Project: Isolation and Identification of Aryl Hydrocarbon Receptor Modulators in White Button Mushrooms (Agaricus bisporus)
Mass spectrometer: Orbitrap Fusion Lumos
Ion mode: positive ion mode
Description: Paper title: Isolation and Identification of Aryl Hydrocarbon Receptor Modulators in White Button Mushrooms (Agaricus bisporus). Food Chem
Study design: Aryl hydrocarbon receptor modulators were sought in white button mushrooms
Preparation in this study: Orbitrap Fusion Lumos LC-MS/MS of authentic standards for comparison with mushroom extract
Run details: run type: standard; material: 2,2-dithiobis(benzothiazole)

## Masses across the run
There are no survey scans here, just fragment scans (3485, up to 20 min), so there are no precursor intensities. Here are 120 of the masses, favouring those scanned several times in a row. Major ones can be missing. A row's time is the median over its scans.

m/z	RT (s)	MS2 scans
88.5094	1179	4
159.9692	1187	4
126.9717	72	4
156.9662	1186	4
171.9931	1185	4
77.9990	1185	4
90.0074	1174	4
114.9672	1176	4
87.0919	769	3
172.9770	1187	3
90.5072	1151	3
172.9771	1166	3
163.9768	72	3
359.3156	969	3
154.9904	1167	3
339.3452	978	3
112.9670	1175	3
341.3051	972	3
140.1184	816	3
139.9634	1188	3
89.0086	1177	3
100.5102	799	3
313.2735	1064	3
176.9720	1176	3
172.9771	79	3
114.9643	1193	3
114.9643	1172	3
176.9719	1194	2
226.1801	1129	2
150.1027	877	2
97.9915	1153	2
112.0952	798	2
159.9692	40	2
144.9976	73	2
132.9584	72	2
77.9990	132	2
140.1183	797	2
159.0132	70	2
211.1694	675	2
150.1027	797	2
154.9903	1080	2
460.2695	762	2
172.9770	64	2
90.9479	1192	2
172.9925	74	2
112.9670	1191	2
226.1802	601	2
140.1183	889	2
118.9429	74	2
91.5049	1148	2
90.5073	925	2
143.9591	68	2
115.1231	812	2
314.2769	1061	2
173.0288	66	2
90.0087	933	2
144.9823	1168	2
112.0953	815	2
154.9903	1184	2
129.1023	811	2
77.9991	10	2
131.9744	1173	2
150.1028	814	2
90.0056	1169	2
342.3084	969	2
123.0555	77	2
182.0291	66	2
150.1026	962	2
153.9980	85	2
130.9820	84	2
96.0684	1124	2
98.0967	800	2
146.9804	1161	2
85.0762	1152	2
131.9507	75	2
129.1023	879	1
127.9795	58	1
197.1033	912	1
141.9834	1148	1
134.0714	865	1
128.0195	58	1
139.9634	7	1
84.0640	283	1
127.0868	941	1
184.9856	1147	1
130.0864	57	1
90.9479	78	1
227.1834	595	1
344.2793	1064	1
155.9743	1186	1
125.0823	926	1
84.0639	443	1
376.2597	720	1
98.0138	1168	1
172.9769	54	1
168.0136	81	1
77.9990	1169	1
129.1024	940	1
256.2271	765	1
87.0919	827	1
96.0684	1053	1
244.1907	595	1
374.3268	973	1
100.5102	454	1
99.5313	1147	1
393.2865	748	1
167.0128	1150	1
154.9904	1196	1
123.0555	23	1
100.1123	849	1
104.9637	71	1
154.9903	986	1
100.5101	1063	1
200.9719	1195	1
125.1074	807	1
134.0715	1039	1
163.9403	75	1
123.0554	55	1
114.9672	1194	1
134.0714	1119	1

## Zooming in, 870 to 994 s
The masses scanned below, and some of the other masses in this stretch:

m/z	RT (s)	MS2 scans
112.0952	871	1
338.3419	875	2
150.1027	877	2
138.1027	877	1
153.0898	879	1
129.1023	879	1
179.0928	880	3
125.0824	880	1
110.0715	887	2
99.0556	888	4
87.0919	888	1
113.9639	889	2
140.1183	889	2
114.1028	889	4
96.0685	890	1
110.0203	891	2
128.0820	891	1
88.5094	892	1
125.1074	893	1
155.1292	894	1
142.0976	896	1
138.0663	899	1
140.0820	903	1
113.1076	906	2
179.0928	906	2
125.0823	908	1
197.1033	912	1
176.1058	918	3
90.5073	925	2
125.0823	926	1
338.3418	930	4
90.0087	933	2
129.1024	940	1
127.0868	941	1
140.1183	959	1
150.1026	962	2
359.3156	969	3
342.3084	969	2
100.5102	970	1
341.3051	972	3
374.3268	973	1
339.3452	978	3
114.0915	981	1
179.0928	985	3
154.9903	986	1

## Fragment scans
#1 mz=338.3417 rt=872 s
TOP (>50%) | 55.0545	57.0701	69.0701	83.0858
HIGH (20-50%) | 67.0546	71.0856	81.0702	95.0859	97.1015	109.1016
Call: Ion C22H44NO+, likely [M+H]+ of C22H43NO; structure open.
Fragment ions: 55.0545 C4H7+; 57.0701 C4H9+; 67.0546 C5H7+; 69.0701 C5H9+; 71.0856 C5H11+; 81.0702 C6H9+; 83.0858 C6H11+; 95.0859 C7H11+; 97.1015 C7H13+; 109.1016 C8H13+

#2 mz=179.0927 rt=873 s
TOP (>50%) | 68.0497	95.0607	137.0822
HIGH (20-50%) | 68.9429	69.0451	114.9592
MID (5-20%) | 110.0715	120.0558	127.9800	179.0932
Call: Ion C8H11N4O+, likely [M+H]+ of C8H10N4O; structure open.
Fragment ions: 68.0497 C4H6N+; 69.0451 C3H5N2+; 95.0607 C5H7N2+ (C3H4N2O lost); 110.0715 C5H8N3+ (C3H3NO lost); 120.0558 C6H6N3+ (C2H5NO lost); 137.0822 C6H9N4+ (C2H2O lost); 179.0932 precursor

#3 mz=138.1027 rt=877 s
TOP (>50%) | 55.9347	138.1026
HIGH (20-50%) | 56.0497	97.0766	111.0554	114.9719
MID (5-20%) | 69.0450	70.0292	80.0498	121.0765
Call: The ion is C7H12N3+.

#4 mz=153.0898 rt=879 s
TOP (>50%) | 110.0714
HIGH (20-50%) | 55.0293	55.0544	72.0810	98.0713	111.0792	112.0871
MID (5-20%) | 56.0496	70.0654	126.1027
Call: Losses from the precursor: C2H2O to 111.0792. Small ions: 112.0871 C5H10N3+, 110.0714 C5H8N3+, 98.0713 C4H8N3+, 72.0810 C4H10N+, 55.0544 C4H7+. No confident formula. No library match.

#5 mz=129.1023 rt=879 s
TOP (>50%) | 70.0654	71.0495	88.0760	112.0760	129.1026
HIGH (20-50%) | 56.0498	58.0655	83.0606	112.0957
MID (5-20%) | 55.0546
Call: The ion is C6H13N2O+.
Fragment ions: 55.0546 C4H7+ (C2H6N2O lost); 56.0498 C3H6N+ (C3H7NO lost); 58.0655 C3H8N+ (C3H5NO lost); 70.0654 C4H8N+ (C2H5NO lost); 71.0495 C4H7O+ (C2H6N2 lost); 83.0606 C4H7N2+ (C2H6O lost); 88.0760 C4H10NO+ (C2H3N lost); 112.0760 C6H10NO+ (NH3 lost); 129.1026 precursor

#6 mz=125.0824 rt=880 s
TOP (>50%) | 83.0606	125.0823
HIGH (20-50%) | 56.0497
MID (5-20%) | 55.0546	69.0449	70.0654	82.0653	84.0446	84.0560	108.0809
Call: The ion is C5H9N4+.
Fragment ions: 56.0497 C3H6N+ (C2H3N3 lost); 69.0449 C3H5N2+ (C2H4N2 lost); 70.0654 C4H8N+ (CHN3 lost); 83.0606 C4H7N2+ (CH2N2 lost); 84.0560 C3H6N3+ (C2H3N lost); 125.0823 precursor

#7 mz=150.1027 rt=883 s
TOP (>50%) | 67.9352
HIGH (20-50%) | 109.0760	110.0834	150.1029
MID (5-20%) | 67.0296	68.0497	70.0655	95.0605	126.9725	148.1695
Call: The ion is C8H12N3+. Some main peaks are unassigned, so the spectrum may be mixed.

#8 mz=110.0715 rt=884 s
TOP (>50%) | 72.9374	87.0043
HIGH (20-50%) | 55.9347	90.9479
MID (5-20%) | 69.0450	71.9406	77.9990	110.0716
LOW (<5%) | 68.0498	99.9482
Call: The ion is C5H8N3+. May be an in-source fragment. Some main peaks are unassigned, so the spectrum may be mixed.

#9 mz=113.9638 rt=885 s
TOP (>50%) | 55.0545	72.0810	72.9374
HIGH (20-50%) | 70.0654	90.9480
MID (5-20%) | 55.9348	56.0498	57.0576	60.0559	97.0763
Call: Reads as iron adduct ion (FeC2H4NO+).

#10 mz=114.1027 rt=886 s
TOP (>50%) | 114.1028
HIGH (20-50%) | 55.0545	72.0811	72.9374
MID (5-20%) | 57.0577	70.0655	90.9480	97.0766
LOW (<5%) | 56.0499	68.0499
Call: Tentative composition C5H12N3+.
Fragment ions: 55.0545 C4H7+ (CH5N3 lost); 56.0499 C3H6N+ (C2H6N2 lost); 68.0499 C4H6N+ (CH6N2 lost); 70.0655 C4H8N+ (CH4N2 lost); 72.0811 C4H10N+ (CH2N2 lost); 97.0766 C5H9N2+ (NH3 lost); 114.1028 precursor
Possible structures for C5H11N3 [M+H]+ (probability): 15% 4,5-dimethyl-4,5-dihydro-1H-imidazol-2-amine, CC1N=C(N)NC1C; 10% 2-(2-methylprop-1-enyl)guanidine, CC(C)=CN=C(N)N; 3% pyrrolidine-1-carboximidamide, N=C(N)N1CCCC1; 72% other

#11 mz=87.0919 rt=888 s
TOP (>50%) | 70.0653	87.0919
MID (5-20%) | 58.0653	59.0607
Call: Ion C4H11N2+, likely [M+H]+ of C4H10N2; structure open.
Fragment ions: 58.0653 C3H8N+ (CH3N lost); 59.0607 C2H7N2+ (C2H4 lost); 70.0653 C4H8N+ (NH3 lost); 87.0919 precursor
Possible structures for C4H10N2 [M+H]+ (probability): 41% Piperazine, C1CNCCN1; 4% pyrrolidin-3-amine, NC1CCNC1; 55% other

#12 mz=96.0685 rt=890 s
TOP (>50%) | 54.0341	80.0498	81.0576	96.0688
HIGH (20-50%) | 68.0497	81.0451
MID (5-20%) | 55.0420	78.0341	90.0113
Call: Small ions: 81.0451 C4H5N2+, 80.0498 C5H6N+, 68.0497 C4H6N+, 54.0341 C3H4N+. No confident formula. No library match.

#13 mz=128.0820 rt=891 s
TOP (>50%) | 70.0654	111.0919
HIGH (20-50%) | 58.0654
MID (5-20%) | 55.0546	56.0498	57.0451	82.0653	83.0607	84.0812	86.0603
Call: Tentative composition C5H10N3O+.
Fragment ions: 55.0546 C4H7+ (CH3N3O lost); 56.0498 C3H6N+ (C2H4N2O lost); 57.0451 C2H5N2+ (C3H5NO lost); 58.0654 C3H8N+ (C2H2N2O lost); 70.0654 C4H8N+ (CH2N2O lost); 83.0607 C4H7N2+ (CH3NO lost); 86.0603 C4H8NO+ (CH2N2 lost)

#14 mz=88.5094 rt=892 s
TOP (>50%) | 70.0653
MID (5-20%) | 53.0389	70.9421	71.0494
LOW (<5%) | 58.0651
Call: No confident formula. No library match.

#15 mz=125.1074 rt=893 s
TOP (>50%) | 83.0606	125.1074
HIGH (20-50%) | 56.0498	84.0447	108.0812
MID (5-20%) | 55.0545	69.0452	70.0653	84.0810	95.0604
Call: The ion is C7H13N2+.
Fragment ions: 55.0545 C4H7+ (C3H6N2 lost); 56.0498 C3H6N+ (C4H7N lost); 69.0452 C3H5N2+ (C4H8 lost); 70.0653 C4H8N+ (C3H5N lost); 83.0606 C4H7N2+ (C3H6 lost); 84.0810 C5H10N+ (C2H3N lost); 95.0604 C5H7N2+ (C2H6 lost); 108.0812 C7H10N+ (NH3 lost); 125.1074 precursor

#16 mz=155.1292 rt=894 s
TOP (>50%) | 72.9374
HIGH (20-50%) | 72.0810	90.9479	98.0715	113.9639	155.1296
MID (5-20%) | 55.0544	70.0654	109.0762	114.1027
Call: Tentative composition C7H15N4+. Some main peaks are unassigned, so the spectrum may be mixed.

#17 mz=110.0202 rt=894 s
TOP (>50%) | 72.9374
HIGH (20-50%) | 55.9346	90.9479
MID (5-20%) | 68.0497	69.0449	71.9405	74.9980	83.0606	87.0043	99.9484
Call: No confident formula. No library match.

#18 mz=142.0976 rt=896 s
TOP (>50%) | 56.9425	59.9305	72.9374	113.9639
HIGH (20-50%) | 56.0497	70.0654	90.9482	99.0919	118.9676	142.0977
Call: Ion C6H12N3O+, likely [M+H]+ of C6H11N3O; structure open. Some main peaks are unassigned, so the spectrum may be mixed.

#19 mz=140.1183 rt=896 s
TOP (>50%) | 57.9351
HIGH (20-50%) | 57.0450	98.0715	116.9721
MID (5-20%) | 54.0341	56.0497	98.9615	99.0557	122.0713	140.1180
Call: The ion is C7H14N3+. Some main peaks are unassigned, so the spectrum may be mixed.

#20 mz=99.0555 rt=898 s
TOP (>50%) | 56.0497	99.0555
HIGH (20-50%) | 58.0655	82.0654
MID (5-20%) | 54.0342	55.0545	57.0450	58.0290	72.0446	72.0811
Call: Ion C4H7N2O+, likely [M+H]+ of C4H6N2O; structure open.
Fragment ions: 54.0342 C3H4N+ (CH3NO lost); 56.0497 C3H6N+ (HNCO lost); 57.0450 C2H5N2+ (C2H2O lost); 58.0290 C2H4NO+ (C2H3N lost); 72.0446 C3H6NO+ (HCN lost); 99.0555 precursor

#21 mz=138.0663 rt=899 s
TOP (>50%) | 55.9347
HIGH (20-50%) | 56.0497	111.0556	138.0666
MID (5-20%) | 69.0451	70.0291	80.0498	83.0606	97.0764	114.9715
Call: Ion C6H8N3O+, likely [M+H]+ of C6H7N3O; structure open.
Fragment ions: 56.0497 C3H6N+ (C3H2N2O lost); 69.0451 C3H5N2+ (C3H3NO lost); 70.0291 C3H4NO+ (C3H4N2 lost); 80.0498 C5H6N+ (CH2N2O lost); 83.0606 C4H7N2+ (C2HNO lost); 111.0556 C5H7N2O+ (HCN lost); 138.0666 precursor

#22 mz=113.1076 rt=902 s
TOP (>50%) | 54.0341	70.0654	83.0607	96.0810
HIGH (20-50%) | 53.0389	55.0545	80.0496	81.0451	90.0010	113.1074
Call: Ion C6H13N2+, likely [M+H]+ of C6H12N2; structure open.
Fragment ions: 53.0389 C4H5+ (C2H8N2 lost); 54.0341 C3H4N+ (C3H9N lost); 55.0545 C4H7+ (C2H6N2 lost); 70.0654 C4H8N+ (C2H5N lost); 83.0607 C4H7N2+ (C2H6 lost); 96.0810 C6H10N+ (NH3 lost); 113.1074 precursor

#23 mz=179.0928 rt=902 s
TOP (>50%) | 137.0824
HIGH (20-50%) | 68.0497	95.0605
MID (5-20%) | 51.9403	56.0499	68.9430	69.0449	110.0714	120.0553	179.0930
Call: Ion C8H11N4O+, likely [M+H]+ of C8H10N4O; structure open.
Fragment ions: 56.0499 C3H6N+; 68.0497 C4H6N+; 69.0449 C3H5N2+; 95.0605 C5H7N2+ (C3H4N2O lost); 110.0714 C5H8N3+ (C3H3NO lost); 120.0553 C6H6N3+ (C2H5NO lost); 137.0824 C6H9N4+ (C2H2O lost); 179.0930 precursor

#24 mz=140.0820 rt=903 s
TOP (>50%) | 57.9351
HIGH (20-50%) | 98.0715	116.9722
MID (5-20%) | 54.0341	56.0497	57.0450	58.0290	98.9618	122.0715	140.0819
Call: Ion C6H10N3O+, likely [M+H]+ of C6H9N3O; structure open. Some main peaks are unassigned, so the spectrum may be mixed.

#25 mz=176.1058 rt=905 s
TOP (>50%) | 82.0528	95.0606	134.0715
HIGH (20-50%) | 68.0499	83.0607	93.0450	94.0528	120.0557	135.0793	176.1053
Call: Small ions: 134.0715 C7H8N3+, 120.0557 C6H6N3+, 68.0499 C4H6N+. No confident formula. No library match.

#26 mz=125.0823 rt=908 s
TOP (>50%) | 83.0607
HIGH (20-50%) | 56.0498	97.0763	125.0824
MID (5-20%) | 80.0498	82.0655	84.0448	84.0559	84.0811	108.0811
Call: The ion is C5H9N4+.
Fragment ions: 56.0498 C3H6N+ (C2H3N3 lost); 83.0607 C4H7N2+ (CH2N2 lost); 84.0559 C3H6N3+ (C2H3N lost); 125.0824 precursor

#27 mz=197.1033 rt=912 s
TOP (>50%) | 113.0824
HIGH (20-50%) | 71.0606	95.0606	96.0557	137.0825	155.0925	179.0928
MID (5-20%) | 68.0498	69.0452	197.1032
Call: Ion C8H13N4O2+, likely [M+H]+ of C8H12N4O2; structure open.
Fragment ions: 68.0498 C4H6N+; 69.0452 C3H5N2+; 71.0606 C3H7N2+; 95.0606 C5H7N2+; 96.0557 C4H6N3+; 113.0824 C4H9N4+ (C4H4O2 lost); 137.0825 C6H9N4+ (C2H4O2 lost); 155.0925 C6H11N4O+ (C2H2O lost); 179.0928 C8H11N4O+ (H2O lost); 197.1032 precursor

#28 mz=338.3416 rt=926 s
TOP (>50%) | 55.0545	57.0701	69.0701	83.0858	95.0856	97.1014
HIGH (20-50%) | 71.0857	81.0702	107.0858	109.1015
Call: FA 22:1 amide, C22H43NO, [M+H]+ (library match). The chain is known only by its carbons and double bonds.
Fragment ions: 55.0545 C4H7+; 57.0701 C4H9+; 69.0701 C5H9+; 71.0857 C5H11+; 81.0702 C6H9+; 83.0858 C6H11+; 95.0856 C7H11+; 97.1014 C7H13+; 107.0858 C8H11+; 109.1015 C8H13+

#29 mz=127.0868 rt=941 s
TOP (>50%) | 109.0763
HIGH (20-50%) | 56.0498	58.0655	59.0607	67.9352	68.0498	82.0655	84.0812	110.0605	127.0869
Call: Ion C6H11N2O+, likely [M+H]+ of C6H10N2O; structure open.
Fragment ions: 56.0498 C3H6N+ (C3H5NO lost); 58.0655 C3H8N+ (C3H3NO lost); 59.0607 C2H7N2+ (C4H4O lost); 68.0498 C4H6N+ (C2H5NO lost); 82.0655 C5H8N+ (CH3NO lost); 84.0812 C5H10N+ (HNCO lost); 109.0763 C6H9N2+ (H2O lost); 110.0605 C6H8NO+ (NH3 lost); 127.0869 precursor

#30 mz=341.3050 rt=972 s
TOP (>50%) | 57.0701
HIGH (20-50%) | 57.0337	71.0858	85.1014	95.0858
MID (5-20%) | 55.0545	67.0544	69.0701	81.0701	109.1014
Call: The ion is C21H41O3+. Likely class: Glycerolipids.
Fragment ions: 55.0545 C4H7+; 57.0337 C3H5O+; 57.0701 C4H9+; 67.0544 C5H7+; 69.0701 C5H9+; 71.0858 C5H11+; 81.0701 C6H9+; 85.1014 C6H13+; 95.0858 C7H11+; 109.1014 C8H13+

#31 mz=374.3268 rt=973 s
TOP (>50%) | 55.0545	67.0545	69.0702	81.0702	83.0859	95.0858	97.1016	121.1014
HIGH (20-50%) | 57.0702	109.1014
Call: [M+NH4]+ of C21H40O4. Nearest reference: MG 18:1; the fit is partial.
Fragment ions: 81.0702 C6H9+; 83.0859 C6H11+; 95.0858 C7H11+; 97.1016 C7H13+; 109.1014 C8H13+; 121.1014 C9H13+

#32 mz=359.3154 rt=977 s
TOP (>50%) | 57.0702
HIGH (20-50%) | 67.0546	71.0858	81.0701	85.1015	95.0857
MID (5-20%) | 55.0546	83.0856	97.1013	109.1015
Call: [M+H]+ of MG 18:0, C21H42O4; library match, given at the level the spectrum supports. The spectrum gives chain length, not branching or attachment site.
Fragment ions: 55.0546 C4H7+; 57.0702 C4H9+; 67.0546 C5H7+; 71.0858 C5H11+; 81.0701 C6H9+; 83.0856 C6H11+; 85.1015 C6H13+; 95.0857 C7H11+; 97.1013 C7H13+; 109.1015 C8H13+

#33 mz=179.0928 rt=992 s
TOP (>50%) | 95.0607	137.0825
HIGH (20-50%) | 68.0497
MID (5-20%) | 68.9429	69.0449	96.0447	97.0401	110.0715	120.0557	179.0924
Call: Ion C8H11N4O+, likely [M+H]+ of C8H10N4O; structure open.
Fragment ions: 68.0497 C4H6N+; 69.0449 C3H5N2+; 95.0607 C5H7N2+ (C3H4N2O lost); 96.0447 C5H6NO+ (C3H5N3 lost); 97.0401 C4H5N2O+ (C4H6N2 lost); 110.0715 C5H8N3+ (C3H3NO lost); 120.0557 C6H6N3+ (C2H5NO lost); 137.0825 C6H9N4+ (C2H2O lost); 179.0924 precursor

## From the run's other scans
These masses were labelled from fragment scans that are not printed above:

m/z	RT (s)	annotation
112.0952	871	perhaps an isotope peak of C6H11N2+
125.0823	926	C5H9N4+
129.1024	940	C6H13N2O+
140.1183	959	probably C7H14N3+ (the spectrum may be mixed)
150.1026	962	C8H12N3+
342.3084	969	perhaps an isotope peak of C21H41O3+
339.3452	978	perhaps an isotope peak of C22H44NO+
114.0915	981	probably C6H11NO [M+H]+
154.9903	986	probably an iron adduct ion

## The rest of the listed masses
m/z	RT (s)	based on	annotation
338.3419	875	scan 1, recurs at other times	probably C22H43NO [M+H]+ (perhaps background, or a peak's tail)
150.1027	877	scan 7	probably C8H12N3+ (the spectrum may be mixed)
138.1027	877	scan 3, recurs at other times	probably C7H12N3+ (perhaps background, or a peak's tail)
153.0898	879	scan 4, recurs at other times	not assigned (perhaps background, or a peak's tail)
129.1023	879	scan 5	C6H13N2O+
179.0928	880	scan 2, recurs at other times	probably C8H10N4O [M+H]+ (perhaps background, or a peak's tail)
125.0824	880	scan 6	C5H9N4+
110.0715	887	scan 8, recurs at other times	probably C5H8N3+ (the spectrum may be mixed) (perhaps background, or a peak's tail)
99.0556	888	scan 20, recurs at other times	probably C4H6N2O [M+H]+ (perhaps background, or a peak's tail)
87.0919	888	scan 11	probably C4H10N2 [M+H]+
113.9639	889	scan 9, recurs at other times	probably an iron adduct ion (perhaps background, or a peak's tail)
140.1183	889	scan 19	probably C7H14N3+ (the spectrum may be mixed)
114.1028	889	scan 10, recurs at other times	tentatively C5H12N3+ (perhaps background, or a peak's tail)
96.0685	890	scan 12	not assigned
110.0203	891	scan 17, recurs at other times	not assigned (perhaps background, or a peak's tail)
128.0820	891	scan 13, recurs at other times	tentatively C5H10N3O+ (perhaps background, or a peak's tail)
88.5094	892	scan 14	not assigned
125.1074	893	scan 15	C7H13N2+
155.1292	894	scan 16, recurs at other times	tentatively C7H15N4+ (the spectrum may be mixed) (perhaps background, or a peak's tail)
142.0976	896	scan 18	probably C6H11N3O [M+H]+ (the spectrum may be mixed)
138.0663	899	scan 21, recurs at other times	probably C6H7N3O [M+H]+ (perhaps background, or a peak's tail)
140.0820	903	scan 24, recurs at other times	probably C6H9N3O [M+H]+ (the spectrum may be mixed) (perhaps background, or a peak's tail)
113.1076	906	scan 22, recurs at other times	probably C6H12N2 [M+H]+ (perhaps background, or a peak's tail)
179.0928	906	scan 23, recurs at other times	probably C8H10N4O [M+H]+ (perhaps background, or a peak's tail)
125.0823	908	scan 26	C5H9N4+
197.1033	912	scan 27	probably C8H12N4O2 [M+H]+
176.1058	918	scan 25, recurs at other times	not assigned (perhaps background, or a peak's tail)
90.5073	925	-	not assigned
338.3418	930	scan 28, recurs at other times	putatively FA 22:1 amide, C22H43NO [M+H]+, usually a lab contaminant (perhaps background, or a peak's tail)
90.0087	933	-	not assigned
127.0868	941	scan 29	probably C6H10N2O [M+H]+
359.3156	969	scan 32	putatively MG 18:0, C21H42O4 [M+H]+
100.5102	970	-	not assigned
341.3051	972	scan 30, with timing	probably [M+H-H2O]+ of the molecule that gives 359.3156 (putatively MG 18:0)
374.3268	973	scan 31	tentatively MG 18:1 or an isomer, C21H40O4 [M+NH4]+
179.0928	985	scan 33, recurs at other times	probably C8H10N4O [M+H]+ (perhaps background, or a peak's tail)

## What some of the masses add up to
- At 969 s, 2 masses probably come from one molecule, putatively MG 18:0 (C21H42O4): 359.3156 [M+H]+ and 341.3051 [M+H-H2O]+.